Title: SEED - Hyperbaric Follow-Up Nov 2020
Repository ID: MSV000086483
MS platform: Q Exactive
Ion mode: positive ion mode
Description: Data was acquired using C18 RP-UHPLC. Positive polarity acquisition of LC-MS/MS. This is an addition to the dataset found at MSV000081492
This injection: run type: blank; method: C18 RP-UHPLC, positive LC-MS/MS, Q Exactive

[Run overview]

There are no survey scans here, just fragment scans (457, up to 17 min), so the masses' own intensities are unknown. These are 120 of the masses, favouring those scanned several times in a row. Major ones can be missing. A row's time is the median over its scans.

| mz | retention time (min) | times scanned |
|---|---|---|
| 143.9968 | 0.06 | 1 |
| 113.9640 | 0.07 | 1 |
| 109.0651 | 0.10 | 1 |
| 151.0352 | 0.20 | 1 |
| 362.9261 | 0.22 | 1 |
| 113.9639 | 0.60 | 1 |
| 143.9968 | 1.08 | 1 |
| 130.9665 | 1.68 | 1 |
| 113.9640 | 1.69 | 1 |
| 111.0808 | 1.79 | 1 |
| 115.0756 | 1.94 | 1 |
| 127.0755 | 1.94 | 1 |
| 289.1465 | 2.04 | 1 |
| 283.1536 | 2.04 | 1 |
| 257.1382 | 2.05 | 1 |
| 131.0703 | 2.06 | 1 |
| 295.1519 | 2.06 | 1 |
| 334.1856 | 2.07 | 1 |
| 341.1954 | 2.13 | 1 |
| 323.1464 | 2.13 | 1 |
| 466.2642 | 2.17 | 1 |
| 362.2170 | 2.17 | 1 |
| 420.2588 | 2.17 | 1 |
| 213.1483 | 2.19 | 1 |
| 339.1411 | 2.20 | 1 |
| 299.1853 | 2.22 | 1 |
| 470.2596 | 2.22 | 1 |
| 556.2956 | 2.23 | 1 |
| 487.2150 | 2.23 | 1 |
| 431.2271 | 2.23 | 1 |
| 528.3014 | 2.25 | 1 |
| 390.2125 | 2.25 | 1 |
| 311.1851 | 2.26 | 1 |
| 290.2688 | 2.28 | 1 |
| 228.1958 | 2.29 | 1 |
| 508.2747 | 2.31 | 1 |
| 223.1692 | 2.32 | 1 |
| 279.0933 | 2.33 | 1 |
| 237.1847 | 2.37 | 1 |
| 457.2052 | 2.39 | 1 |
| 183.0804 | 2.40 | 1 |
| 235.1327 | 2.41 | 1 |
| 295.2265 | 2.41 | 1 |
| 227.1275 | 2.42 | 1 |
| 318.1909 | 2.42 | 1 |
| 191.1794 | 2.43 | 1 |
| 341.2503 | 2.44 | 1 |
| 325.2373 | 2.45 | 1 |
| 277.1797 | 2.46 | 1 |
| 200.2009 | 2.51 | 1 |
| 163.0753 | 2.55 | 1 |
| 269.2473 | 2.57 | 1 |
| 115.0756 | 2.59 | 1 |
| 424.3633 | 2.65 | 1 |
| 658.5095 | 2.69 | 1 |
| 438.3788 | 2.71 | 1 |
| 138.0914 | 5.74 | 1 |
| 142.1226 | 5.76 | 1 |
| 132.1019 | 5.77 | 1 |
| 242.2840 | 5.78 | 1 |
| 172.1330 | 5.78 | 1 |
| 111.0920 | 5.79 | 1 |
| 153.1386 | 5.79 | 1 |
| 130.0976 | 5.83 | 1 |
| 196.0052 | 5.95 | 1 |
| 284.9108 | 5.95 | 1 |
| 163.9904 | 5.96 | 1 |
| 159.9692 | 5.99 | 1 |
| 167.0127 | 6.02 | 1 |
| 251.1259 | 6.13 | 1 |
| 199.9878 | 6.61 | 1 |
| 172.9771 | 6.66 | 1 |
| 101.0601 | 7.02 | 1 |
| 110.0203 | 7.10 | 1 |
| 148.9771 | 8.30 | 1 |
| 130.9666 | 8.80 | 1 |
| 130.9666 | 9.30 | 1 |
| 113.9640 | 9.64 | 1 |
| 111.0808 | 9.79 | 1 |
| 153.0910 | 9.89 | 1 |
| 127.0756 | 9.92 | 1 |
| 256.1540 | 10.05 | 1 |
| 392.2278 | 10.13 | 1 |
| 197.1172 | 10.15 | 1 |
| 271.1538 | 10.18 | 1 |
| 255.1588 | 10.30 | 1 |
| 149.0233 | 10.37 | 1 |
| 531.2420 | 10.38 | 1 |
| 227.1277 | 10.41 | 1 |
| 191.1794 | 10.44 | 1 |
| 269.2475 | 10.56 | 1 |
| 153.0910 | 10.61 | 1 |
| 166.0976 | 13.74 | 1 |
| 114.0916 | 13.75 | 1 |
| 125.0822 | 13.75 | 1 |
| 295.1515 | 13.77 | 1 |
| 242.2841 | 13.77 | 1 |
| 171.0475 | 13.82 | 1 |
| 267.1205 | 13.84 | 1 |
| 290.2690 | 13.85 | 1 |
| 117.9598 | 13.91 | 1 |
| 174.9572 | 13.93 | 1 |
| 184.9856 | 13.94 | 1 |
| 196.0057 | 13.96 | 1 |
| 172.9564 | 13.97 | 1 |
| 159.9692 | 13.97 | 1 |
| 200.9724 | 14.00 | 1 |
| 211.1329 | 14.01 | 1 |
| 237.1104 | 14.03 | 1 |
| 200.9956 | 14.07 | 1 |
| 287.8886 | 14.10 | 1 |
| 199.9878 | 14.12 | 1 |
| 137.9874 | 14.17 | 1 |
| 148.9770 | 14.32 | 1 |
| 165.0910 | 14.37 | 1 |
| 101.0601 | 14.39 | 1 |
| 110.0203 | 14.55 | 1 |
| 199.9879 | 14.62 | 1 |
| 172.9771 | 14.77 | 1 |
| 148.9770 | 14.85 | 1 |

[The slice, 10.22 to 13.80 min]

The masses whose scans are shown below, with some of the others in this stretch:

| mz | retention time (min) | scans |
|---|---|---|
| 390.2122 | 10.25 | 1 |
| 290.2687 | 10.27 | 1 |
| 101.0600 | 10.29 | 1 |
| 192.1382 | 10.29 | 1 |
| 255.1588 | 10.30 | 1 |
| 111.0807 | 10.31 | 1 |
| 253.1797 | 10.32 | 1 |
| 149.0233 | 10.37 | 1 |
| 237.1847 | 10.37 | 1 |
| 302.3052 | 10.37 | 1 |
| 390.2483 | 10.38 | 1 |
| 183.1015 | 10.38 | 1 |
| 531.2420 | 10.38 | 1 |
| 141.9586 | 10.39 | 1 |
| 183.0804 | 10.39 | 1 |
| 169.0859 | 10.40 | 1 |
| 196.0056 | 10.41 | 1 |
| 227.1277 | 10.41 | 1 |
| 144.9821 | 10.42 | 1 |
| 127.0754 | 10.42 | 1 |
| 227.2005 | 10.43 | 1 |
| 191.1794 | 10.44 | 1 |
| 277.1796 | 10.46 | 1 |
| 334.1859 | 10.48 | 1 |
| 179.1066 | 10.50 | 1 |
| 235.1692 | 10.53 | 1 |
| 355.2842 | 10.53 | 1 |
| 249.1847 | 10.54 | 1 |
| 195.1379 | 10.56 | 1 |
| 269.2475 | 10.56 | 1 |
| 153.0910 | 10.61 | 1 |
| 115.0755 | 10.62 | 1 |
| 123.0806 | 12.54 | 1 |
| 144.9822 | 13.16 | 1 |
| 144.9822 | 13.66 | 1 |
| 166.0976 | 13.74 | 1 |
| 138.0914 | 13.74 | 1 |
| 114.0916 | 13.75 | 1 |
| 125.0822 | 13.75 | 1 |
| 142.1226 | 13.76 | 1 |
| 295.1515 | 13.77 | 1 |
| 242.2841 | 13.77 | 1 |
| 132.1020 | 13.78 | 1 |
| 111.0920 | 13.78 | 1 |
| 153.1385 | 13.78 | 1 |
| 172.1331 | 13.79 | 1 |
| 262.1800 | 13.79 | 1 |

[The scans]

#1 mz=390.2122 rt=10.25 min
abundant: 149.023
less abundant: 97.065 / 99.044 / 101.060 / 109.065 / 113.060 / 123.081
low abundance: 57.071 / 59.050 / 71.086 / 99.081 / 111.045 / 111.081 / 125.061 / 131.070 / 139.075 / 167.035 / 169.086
Likely formula C18H28O8 ([M+NH4]+, ion C18H32NO8+). (p = 0.74).
Annotated peaks:
- 169.086 C9H13O3+
- 167.035 C8H7O4+
- 149.023 C8H5O3+
- 139.075 C8H11O2+
- 131.070 C6H11O3+
- 125.061 C7H9O2+
- 123.081 C8H11O+
- 113.060 C6H9O2+
- 111.081 C7H11O+
- 111.045 C6H7O2+
- 109.065 C7H9O+
- 101.060 C5H9O2+
- 99.081 C6H11O+
- 99.044 C5H7O2+
- 97.065 C6H9O+
- 71.086 C5H11+
- 59.050 C3H7O+
- 57.071 C4H9+

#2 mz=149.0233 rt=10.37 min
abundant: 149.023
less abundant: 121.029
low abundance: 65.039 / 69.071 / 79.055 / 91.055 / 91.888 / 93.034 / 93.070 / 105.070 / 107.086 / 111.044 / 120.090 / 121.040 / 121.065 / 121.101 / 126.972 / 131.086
Composition C8H5O3+; not identified further.

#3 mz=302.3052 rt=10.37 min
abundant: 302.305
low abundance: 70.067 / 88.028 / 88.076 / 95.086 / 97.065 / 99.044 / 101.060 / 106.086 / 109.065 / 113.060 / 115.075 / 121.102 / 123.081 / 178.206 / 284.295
Composition C18H40NO2+; not identified further. (p = 0.99). Class: Fatty Acyls.
Annotated peaks:
- 302.305 C18H40NO2+ (precursor)
- 284.295 C18H38NO+ loss of H2O
- 121.102 C9H13+
- 115.075 C6H11O2+
- 101.060 C5H9O2+
- 97.065 C6H9O+
- 95.086 C7H11+

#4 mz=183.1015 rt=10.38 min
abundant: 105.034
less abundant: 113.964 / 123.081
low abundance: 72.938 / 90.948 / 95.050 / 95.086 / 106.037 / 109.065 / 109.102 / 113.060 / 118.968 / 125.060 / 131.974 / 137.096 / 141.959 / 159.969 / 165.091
Likely formula C10H14O3 ([M+H]+, ion C10H15O3+). (p = 0.74).
Annotated peaks:
- 137.096 C9H13O+ loss of CH2O2
- 123.081 C8H11O+ loss of C2H4O2
- 105.034 C7H5O+
- 95.086 C7H11+ loss of C3H4O3
- 95.050 C6H7O+ loss of C4H8O2

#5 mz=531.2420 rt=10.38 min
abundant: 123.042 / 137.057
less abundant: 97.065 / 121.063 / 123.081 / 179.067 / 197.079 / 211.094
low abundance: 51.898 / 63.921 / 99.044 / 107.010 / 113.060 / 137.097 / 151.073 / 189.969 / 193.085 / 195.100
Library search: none. No confident formula. Low-mass fragments fit 123.081 C8H11O+, 113.060 C6H9O2+, 99.044 C5H7O2+, 97.065 C6H9O+.

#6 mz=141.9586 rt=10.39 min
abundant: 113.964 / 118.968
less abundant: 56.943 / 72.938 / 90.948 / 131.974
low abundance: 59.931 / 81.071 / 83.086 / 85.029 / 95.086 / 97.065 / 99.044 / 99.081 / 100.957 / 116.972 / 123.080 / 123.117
Likely inorganic or metal-containing ion. (p = 0.80)

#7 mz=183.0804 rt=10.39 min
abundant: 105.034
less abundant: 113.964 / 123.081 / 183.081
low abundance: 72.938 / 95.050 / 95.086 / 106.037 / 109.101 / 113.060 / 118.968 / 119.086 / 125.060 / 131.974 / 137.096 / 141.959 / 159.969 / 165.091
Tentatively Benzophenone, O=C(c1ccccc1)c1ccccc1 (C13H10O, [M+H]+). (p = 0.61). Class: Benzene and substituted derivatives.
Ranked candidates for C13H10O [M+H]+:
- Benzophenone, O=C(c1ccccc1)c1ccccc1 (61%)
- something else (39%)
Annotated peaks:
- 183.081 C13H11O+ (precursor)
- 105.034 C7H5O+ loss of C6H6

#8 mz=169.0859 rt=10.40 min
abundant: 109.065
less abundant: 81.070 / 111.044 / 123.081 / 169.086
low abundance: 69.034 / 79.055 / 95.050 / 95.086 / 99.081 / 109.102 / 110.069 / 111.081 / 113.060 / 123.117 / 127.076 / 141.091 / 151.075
Composition C9H13O3+; not identified further. (p = 1.00).
Annotated peaks:
- 169.086 C9H13O3+ (precursor)
- 151.075 C9H11O2+ loss of H2O
- 127.076 C7H11O2+ loss of C2H2O
- 123.081 C8H11O+ loss of CH2O2
- 111.044 C6H7O2+ loss of C3H6O
- 109.065 C7H9O+ loss of C2H4O2
- 99.081 C6H11O+ loss of C3H2O2
- 95.086 C7H11+ loss of C2H2O3
- 81.070 C6H9+ loss of C3H4O3
- 79.055 C6H7+ loss of C3H6O3
- 69.034 C4H5O+ loss of C5H8O2

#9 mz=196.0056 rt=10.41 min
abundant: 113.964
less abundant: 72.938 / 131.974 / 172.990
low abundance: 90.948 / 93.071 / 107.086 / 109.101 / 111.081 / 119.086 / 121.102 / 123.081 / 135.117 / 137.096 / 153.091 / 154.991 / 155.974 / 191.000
Likely inorganic or metal-containing ion. (p = 0.80)

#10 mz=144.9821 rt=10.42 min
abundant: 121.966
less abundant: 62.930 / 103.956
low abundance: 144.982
Likely inorganic or metal-containing ion. (p = 0.80)

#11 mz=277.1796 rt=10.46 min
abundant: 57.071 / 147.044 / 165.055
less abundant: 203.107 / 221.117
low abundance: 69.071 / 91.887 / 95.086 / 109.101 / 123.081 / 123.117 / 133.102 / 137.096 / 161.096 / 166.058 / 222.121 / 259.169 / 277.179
Tentatively 3,5-Di-tert-butyl-4-hydroxycinnamic acid, (E)-, CC(C)(C)c1cc(C=CC(=O)O)cc(C(C)(C)C)c1O or a related isomer (C17H24O3, [M+H]+). (p = 0.52). Class: Cinnamic acids and derivatives.
Ranked candidates for C17H24O3 [M+H]+:
- 3,5-Di-tert-butyl-4-hydroxycinnamic acid, (E)-, CC(C)(C)c1cc(C=CC(=O)O)cc(C(C)(C)C)c1O (44%)
- 6,8-ditert-butyl-2-hydroxy-2,3-dihydrochromen-4-one, CC(C)(C)c1cc2c(c(C(C)(C)C)c1)OC(O)CC2=O (4%)
- something else (52%)
Annotated peaks:
- 277.179 C17H25O3+ (precursor)
- 259.169 C17H23O2+ loss of H2O
- 221.117 C13H17O3+ loss of C4H8
- 203.107 C13H15O2+ loss of C4H10O
- 165.055 C9H9O3+ loss of C8H16
- 161.096 C11H13O+ loss of C6H12O2
- 147.044 C9H7O2+ loss of C8H18O
- 137.096 C9H13O+ loss of C8H12O2
- 133.102 C10H13+ loss of C7H12O3
- 123.117 C9H15+ loss of C8H10O3
- 123.081 C8H11O+ loss of C9H14O2
- 109.101 C8H13+ loss of C9H12O3
- 95.086 C7H11+ loss of C10H14O3
- 69.071 C5H9+
- 57.071 C4H9+

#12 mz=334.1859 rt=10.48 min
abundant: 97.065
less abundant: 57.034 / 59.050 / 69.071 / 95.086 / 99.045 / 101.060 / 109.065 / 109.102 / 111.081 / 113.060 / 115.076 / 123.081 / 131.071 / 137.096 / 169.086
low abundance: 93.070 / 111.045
Likely formula C15H24O7 ([M+NH4]+, ion C15H28NO7+). (p = 0.89).
Annotated peaks:
- 169.086 C9H13O3+ loss of C6H15NO4
- 137.096 C9H13O+ loss of C6H15NO6
- 131.071 C6H11O3+
- 123.081 C8H11O+
- 115.076 C6H11O2+
- 113.060 C6H9O2+
- 111.081 C7H11O+
- 111.045 C6H7O2+
- 109.102 C8H13+
- 109.065 C7H9O+
- 101.060 C5H9O2+
- 99.045 C5H7O2+
- 97.065 C6H9O+
- 95.086 C7H11+
- 93.070 C7H9+
- 69.071 C5H9+
- 59.050 C3H7O+
- 57.034 C3H5O+

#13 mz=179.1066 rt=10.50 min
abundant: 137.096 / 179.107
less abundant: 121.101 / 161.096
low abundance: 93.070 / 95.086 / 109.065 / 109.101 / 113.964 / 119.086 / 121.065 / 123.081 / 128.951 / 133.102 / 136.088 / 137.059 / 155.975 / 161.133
Composition C11H15O2+; not identified further. (p = 1.00). Class: Organooxygen compounds.
Annotated peaks:
- 179.107 C11H15O2+ (precursor)
- 161.096 C11H13O+ loss of H2O
- 137.096 C9H13O+ loss of C2H2O
- 137.059 C8H9O2+ loss of C3H6
- 136.088 C9H12O+•
- 133.102 C10H13+ loss of CH2O2
- 123.081 C8H11O+ loss of C3H4O
- 121.101 C9H13+ loss of C2H2O2
- 121.065 C8H9O+ loss of C3H6O
- 119.086 C9H11+ loss of C2H4O2
- 109.101 C8H13+ loss of C3H2O2
- 109.065 C7H9O+ loss of C4H6O
- 95.086 C7H11+ loss of C4H4O2
- 93.070 C7H9+ loss of C4H6O2

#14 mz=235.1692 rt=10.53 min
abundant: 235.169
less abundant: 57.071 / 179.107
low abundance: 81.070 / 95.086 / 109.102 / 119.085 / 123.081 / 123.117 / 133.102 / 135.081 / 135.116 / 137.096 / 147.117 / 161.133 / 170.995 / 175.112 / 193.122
[M+H]+ of C15H22O2, probably 3,5-Ditert-butyl-4-hydroxybenzaldehyde, CC(C)(C)c1cc(C=O)cc(C(C)(C)C)c1O. (p = 0.83). Class: Organooxygen compounds.
Ranked candidates for C15H22O2 [M+H]+:
- 3,5-Ditert-butyl-4-hydroxybenzaldehyde, CC(C)(C)c1cc(C=O)cc(C(C)(C)C)c1O (83%)
- something else (17%)
Annotated peaks:
- 235.169 C15H23O2+ (precursor)
- 193.122 C12H17O2+ loss of C3H6
- 179.107 C11H15O2+ loss of C4H8
- 175.112 C12H15O+ loss of C3H8O
- 161.133 C12H17+ loss of C3H6O2
- 147.117 C11H15+ loss of C4H8O2
- 137.096 C9H13O+ loss of C6H10O
- 135.116 C10H15+ loss of C5H8O2
- 135.081 C9H11O+ loss of C6H12O
- 133.102 C10H13+ loss of C5H10O2
- 123.117 C9H15+ loss of C6H8O2
- 123.081 C8H11O+ loss of C7H12O
- 119.085 C9H11+ loss of C6H12O2
- 109.102 C8H13+ loss of C7H10O2
- 95.086 C7H11+ loss of C8H12O2
- 81.070 C6H9+ loss of C9H14O2
- 57.071 C4H9+ loss of C11H14O2

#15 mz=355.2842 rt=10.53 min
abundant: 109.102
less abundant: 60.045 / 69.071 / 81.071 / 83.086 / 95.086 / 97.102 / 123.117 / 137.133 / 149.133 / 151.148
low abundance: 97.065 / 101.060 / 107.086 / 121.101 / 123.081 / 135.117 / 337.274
Likely formula C21H38O4 ([M+H]+, ion C21H39O4+). (p = 0.79).
Annotated peaks:
- 337.274 C21H37O3+ loss of H2O
- 151.148 C11H19+
- 149.133 C11H17+
- 137.133 C10H17+
- 135.117 C10H15+
- 123.117 C9H15+
- 123.081 C8H11O+
- 121.101 C9H13+
- 109.102 C8H13+
- 107.086 C8H11+
- 101.060 C5H9O2+
- 97.102 C7H13+
- 97.065 C6H9O+
- 95.086 C7H11+
- 83.086 C6H11+
- 81.071 C6H9+
- 69.071 C5H9+

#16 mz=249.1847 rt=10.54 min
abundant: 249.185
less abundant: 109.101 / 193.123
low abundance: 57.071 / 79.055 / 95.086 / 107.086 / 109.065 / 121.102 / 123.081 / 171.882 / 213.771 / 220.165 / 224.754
Tentative composition C16H25O2+. (p = 0.78).
Annotated peaks:
- 249.185 C16H25O2+ (precursor)
- 193.123 C12H17O2+ loss of C4H8
- 123.081 C8H11O+ loss of C8H14O
- 121.102 C9H13+ loss of C7H12O2
- 109.101 C8H13+ loss of C8H12O2
- 109.065 C7H9O+ loss of C9H16O
- 107.086 C8H11+ loss of C8H14O2
- 95.086 C7H11+ loss of C9H14O2
- 79.055 C6H7+ loss of C10H18O2
- 57.071 C4H9+ loss of C12H16O2

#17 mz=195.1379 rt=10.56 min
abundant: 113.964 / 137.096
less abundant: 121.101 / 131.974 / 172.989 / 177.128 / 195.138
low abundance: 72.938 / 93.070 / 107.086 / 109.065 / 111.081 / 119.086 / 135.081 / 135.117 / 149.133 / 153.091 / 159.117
Likely formula C12H18O2 ([M+H]+, ion C12H19O2+). (p = 0.91).
Annotated peaks:
- 195.138 C12H19O2+ (precursor)
- 177.128 C12H17O+ loss of H2O
- 159.117 C12H15+ loss of 2 H2O
- 153.091 C9H13O2+ loss of C3H6
- 149.133 C11H17+ loss of CH2O2
- 137.096 C9H13O+ loss of C3H6O
- 135.117 C10H15+ loss of C2H4O2
- 135.081 C9H11O+ loss of C3H8O
- 121.101 C9H13+ loss of C3H6O2
- 119.086 C9H11+ loss of C3H8O2
- 111.081 C7H11O+ loss of C5H8O
- 109.065 C7H9O+ loss of C5H10O
- 107.086 C8H11+ loss of C4H8O2
- 93.070 C7H9+ loss of C5H10O2

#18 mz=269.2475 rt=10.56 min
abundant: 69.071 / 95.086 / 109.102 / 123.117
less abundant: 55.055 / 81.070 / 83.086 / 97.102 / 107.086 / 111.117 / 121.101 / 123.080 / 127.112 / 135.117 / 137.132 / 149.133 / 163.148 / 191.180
Likely formula C17H32O2 ([M+H]+, ion C17H33O2+). (p = 0.85).
Ranked candidates for C17H32O2 [M+H]+:
- CC(O)CC1C(C)(O)CCC2C(C)(C)CCCC21C (16%)
- something else (84%)
Annotated peaks:
- 191.180 C14H23+
- 137.132 C10H17+ loss of C7H16O2
- 135.117 C10H15+
- 127.112 C8H15O+ loss of C9H18O
- 123.117 C9H15+ loss of C8H18O2
- 123.080 C8H11O+
- 121.101 C9H13+
- 111.117 C8H15+ loss of C9H18O2
- 109.102 C8H13+ loss of C9H20O2
- 107.086 C8H11+
- 97.102 C7H13+ loss of C10H20O2
- 95.086 C7H11+ loss of C10H22O2
- 83.086 C6H11+ loss of C11H22O2
- 81.070 C6H9+ loss of C11H24O2
- 69.071 C5H9+
- 55.055 C4H7+

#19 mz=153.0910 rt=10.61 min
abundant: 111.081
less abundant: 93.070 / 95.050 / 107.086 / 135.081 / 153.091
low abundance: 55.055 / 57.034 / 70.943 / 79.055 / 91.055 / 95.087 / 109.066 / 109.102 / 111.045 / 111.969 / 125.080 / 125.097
Composition C9H13O2+; not identified further. (p = 1.00).
Annotated peaks:
- 153.091 C9H13O2+ (precursor)
- 135.081 C9H11O+ loss of H2O
- 125.097 C8H13O+ loss of CO
- 111.081 C7H11O+ loss of C2H2O
- 111.045 C6H7O2+ loss of C3H6
- 109.102 C8H13+ loss of CO2
- 109.066 C7H9O+ loss of C2H4O
- 107.086 C8H11+ loss of CH2O2
- 95.087 C7H11+ loss of C2H2O2
- 95.050 C6H7O+ loss of C3H6O
- 93.070 C7H9+ loss of C2H4O2
- 91.055 C7H7+ loss of C2H6O2
- 79.055 C6H7+ loss of C3H6O2
- 57.034 C3H5O+ loss of C6H8O
- 55.055 C4H7+ loss of C5H6O2

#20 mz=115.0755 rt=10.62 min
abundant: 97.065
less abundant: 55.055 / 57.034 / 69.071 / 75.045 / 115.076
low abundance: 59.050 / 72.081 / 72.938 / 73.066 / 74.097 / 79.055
Likely formula C6H10O2 ([M+H]+, ion C6H11O2+). (p = 0.98).
Ranked candidates for C6H10O2 [M+H]+:
- Hexane-2,5-dione, CC(=O)CCC(C)=O (10%)
- 4-hydroxyhex-4-en-2-one, CC=C(O)CC(C)=O (8%)
- 1-prop-1-en-2-yloxypropan-2-one, C=C(C)OCC(C)=O (4%)
- something else (78%)
Annotated peaks:
- 115.076 C6H11O2+ (precursor)
- 97.065 C6H9O+ loss of H2O
- 79.055 C6H7+ loss of 2 H2O
- 75.045 C3H7O2+ loss of C3H4
- 73.066 C4H9O+ loss of C2H2O
- 69.071 C5H9+ loss of CH2O2
- 59.050 C3H7O+ loss of C3H4O
- 57.034 C3H5O+ loss of C3H6O
- 55.055 C4H7+ loss of C2H4O2

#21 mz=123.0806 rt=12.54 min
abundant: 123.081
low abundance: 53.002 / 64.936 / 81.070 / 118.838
Composition C8H11O+; not identified further.

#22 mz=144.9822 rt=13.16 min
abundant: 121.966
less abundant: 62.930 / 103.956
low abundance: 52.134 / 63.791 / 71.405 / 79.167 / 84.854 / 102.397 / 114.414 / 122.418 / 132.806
Likely inorganic or metal-containing ion. (p = 0.80)

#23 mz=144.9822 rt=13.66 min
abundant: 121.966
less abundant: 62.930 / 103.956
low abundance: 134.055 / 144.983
Likely inorganic or metal-containing ion. (p = 0.80)

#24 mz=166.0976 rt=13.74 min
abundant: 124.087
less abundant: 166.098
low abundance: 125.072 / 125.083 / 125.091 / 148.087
Likely formula C8H11N3O ([M+H]+, ion C8H12N3O+). (p = 0.88).
Ranked candidates for C8H11N3O [M+H]+:
- N-(2,5-dimethylpyrimidin-4-yl)acetamide, CC(=O)Nc1nc(C)ncc1C (in silico) (9%)
- CC(=O)Nc1cnc(C)nc1C (in silico) (4%)
- CC(=O)Nc1nc(C)cnc1C (in silico) (4%)
- something else (83%)
Annotated peaks:
- 166.098 C8H12N3O+ (precursor)
- 125.072 C6H9N2O+ loss of C2H3N
- 124.087 C6H10N3+ loss of C2H2O

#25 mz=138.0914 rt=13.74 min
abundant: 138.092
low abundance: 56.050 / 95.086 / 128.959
Likely formula C8H11NO ([M+H]+, ion C8H12NO+). (p = 0.88).
Ranked candidates for C8H11NO [M+H]+:
- 7-isocyanatobicyclo[2.2.1]heptane, O=C=NC1C2CCC1CC2 (9%)
- 1-bicyclo[2.2.1]heptanyl cyanate, N#COC12CCC(CC1)C2 (4%)
- something else (87%)
Annotated peaks:
- 138.092 C8H12NO+ (precursor)
- 95.086 C7H11+ loss of HNCO
- 56.050 C3H6N+ loss of C5H6O

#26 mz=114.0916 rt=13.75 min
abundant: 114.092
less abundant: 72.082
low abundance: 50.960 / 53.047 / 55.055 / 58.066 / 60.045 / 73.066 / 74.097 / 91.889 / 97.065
Composition C6H12NO+; not identified further. (p = 1.00).
Annotated peaks:
- 114.092 C6H12NO+ (precursor)
- 73.066 C4H9O+ loss of C2H3N
- 72.082 C4H10N+ loss of C2H2O
- 60.045 C2H6NO+ loss of C4H6
- 58.066 C3H8N+ loss of C3H4O
- 55.055 C4H7+ loss of C2H5NO

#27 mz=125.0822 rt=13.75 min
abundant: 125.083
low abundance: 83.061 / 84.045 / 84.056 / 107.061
Composition C5H9N4+; not identified further. (p = 1.00).
Annotated peaks:
- 125.083 C5H9N4+ (precursor)
- 84.056 C3H6N3+ loss of C2H3N
- 83.061 C4H7N2+ loss of CH2N2

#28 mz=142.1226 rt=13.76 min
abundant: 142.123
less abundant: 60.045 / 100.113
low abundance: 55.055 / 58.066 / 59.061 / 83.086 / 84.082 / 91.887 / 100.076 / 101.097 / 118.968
Composition C8H16NO+; not identified further. (p = 0.99).
Annotated peaks:
- 142.123 C8H16NO+ (precursor)
- 100.113 C6H14N+ loss of C2H2O
- 100.076 C5H10NO+ loss of C3H6
- 84.082 C5H10N+ loss of C3H6O
- 83.086 C6H11+ loss of C2H5NO
- 60.045 C2H6NO+ loss of C6H10
- 58.066 C3H8N+ loss of C5H8O
- 55.055 C4H7+ loss of C4H9NO

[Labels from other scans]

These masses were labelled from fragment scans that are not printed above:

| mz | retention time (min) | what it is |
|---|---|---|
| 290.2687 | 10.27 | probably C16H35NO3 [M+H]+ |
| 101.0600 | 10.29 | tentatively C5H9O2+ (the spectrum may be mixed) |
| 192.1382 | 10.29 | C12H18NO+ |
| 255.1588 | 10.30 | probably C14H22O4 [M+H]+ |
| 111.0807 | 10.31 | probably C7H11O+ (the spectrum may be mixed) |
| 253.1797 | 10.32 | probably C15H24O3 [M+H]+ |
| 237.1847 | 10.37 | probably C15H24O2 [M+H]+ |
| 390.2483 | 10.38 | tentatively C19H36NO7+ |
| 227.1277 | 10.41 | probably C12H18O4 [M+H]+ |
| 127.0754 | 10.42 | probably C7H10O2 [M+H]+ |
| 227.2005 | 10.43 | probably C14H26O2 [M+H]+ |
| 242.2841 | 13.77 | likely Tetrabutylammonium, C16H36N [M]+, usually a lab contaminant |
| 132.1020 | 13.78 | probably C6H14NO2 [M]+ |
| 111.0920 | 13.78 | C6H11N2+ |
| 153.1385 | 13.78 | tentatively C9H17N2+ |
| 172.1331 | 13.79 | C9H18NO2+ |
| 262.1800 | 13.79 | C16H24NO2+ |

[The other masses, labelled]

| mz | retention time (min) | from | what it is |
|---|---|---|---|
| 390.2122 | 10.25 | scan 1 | probably C18H28O8 [M+NH4]+ |
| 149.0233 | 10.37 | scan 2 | probably C8H5O3+ |
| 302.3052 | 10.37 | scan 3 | C18H40NO2+ |
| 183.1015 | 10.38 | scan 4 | probably C10H14O3 [M+H]+ |
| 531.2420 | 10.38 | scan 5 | unlabelled |
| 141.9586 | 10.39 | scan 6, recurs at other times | probably an inorganic or metal-containing ion (perhaps background, or a peak's tail) |
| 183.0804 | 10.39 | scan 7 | tentatively Benzophenone, C13H10O [M+H]+, usually a lab contaminant |
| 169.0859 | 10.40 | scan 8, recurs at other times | C9H13O3+ (perhaps background, or a peak's tail) |
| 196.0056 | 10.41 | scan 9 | probably an inorganic or metal-containing ion |
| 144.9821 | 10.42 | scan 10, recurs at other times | probably an inorganic or metal-containing ion (perhaps background, or a peak's tail) |
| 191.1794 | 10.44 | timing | probably [M+H-2H2O]+ of the molecule that gives 227.2005 (C14H26O2) |
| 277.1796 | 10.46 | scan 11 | tentatively 3,5-Di-tert-butyl-4-hydroxycinnamic acid, (E)- or an isomer, C17H24O3 [M+H]+, usually a lab contaminant |
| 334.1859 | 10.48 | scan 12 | probably C15H24O7 [M+NH4]+ |
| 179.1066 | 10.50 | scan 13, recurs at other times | C11H15O2+ (perhaps background, or a peak's tail) |
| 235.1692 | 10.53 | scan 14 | likely 3,5-Ditert-butyl-4-hydroxybenzaldehyde, C15H22O2 [M+H]+, usually a lab contaminant |
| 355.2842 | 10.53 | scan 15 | probably C21H38O4 [M+H]+ |
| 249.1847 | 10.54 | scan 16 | tentatively C16H25O2+ |
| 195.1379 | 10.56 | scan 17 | probably C12H18O2 [M+H]+ |
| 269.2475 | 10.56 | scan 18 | probably C17H32O2 [M+H]+ |
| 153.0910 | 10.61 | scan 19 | C9H13O2+ |
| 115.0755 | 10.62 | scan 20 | probably C6H10O2 [M+H]+ |
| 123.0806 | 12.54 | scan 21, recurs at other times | probably C8H11O+ (perhaps background, or a peak's tail) |
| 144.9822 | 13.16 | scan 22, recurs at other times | probably an inorganic or metal-containing ion (perhaps background, or a peak's tail) |
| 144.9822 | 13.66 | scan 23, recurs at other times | probably an inorganic or metal-containing ion (perhaps background, or a peak's tail) |
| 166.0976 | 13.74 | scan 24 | probably C8H11N3O [M+H]+ |
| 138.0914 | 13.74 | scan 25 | probably C8H11NO [M+H]+ |
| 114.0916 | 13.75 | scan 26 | C6H12NO+ |
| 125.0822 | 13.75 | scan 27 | C5H9N4+ |
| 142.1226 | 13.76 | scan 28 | C8H16NO+ |
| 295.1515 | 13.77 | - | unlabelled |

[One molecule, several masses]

- At 10.43 min, 2 masses probably come from one molecule, C14H26O2: 227.2005 [M+H]+ and 191.1794 [M+H-2H2O]+.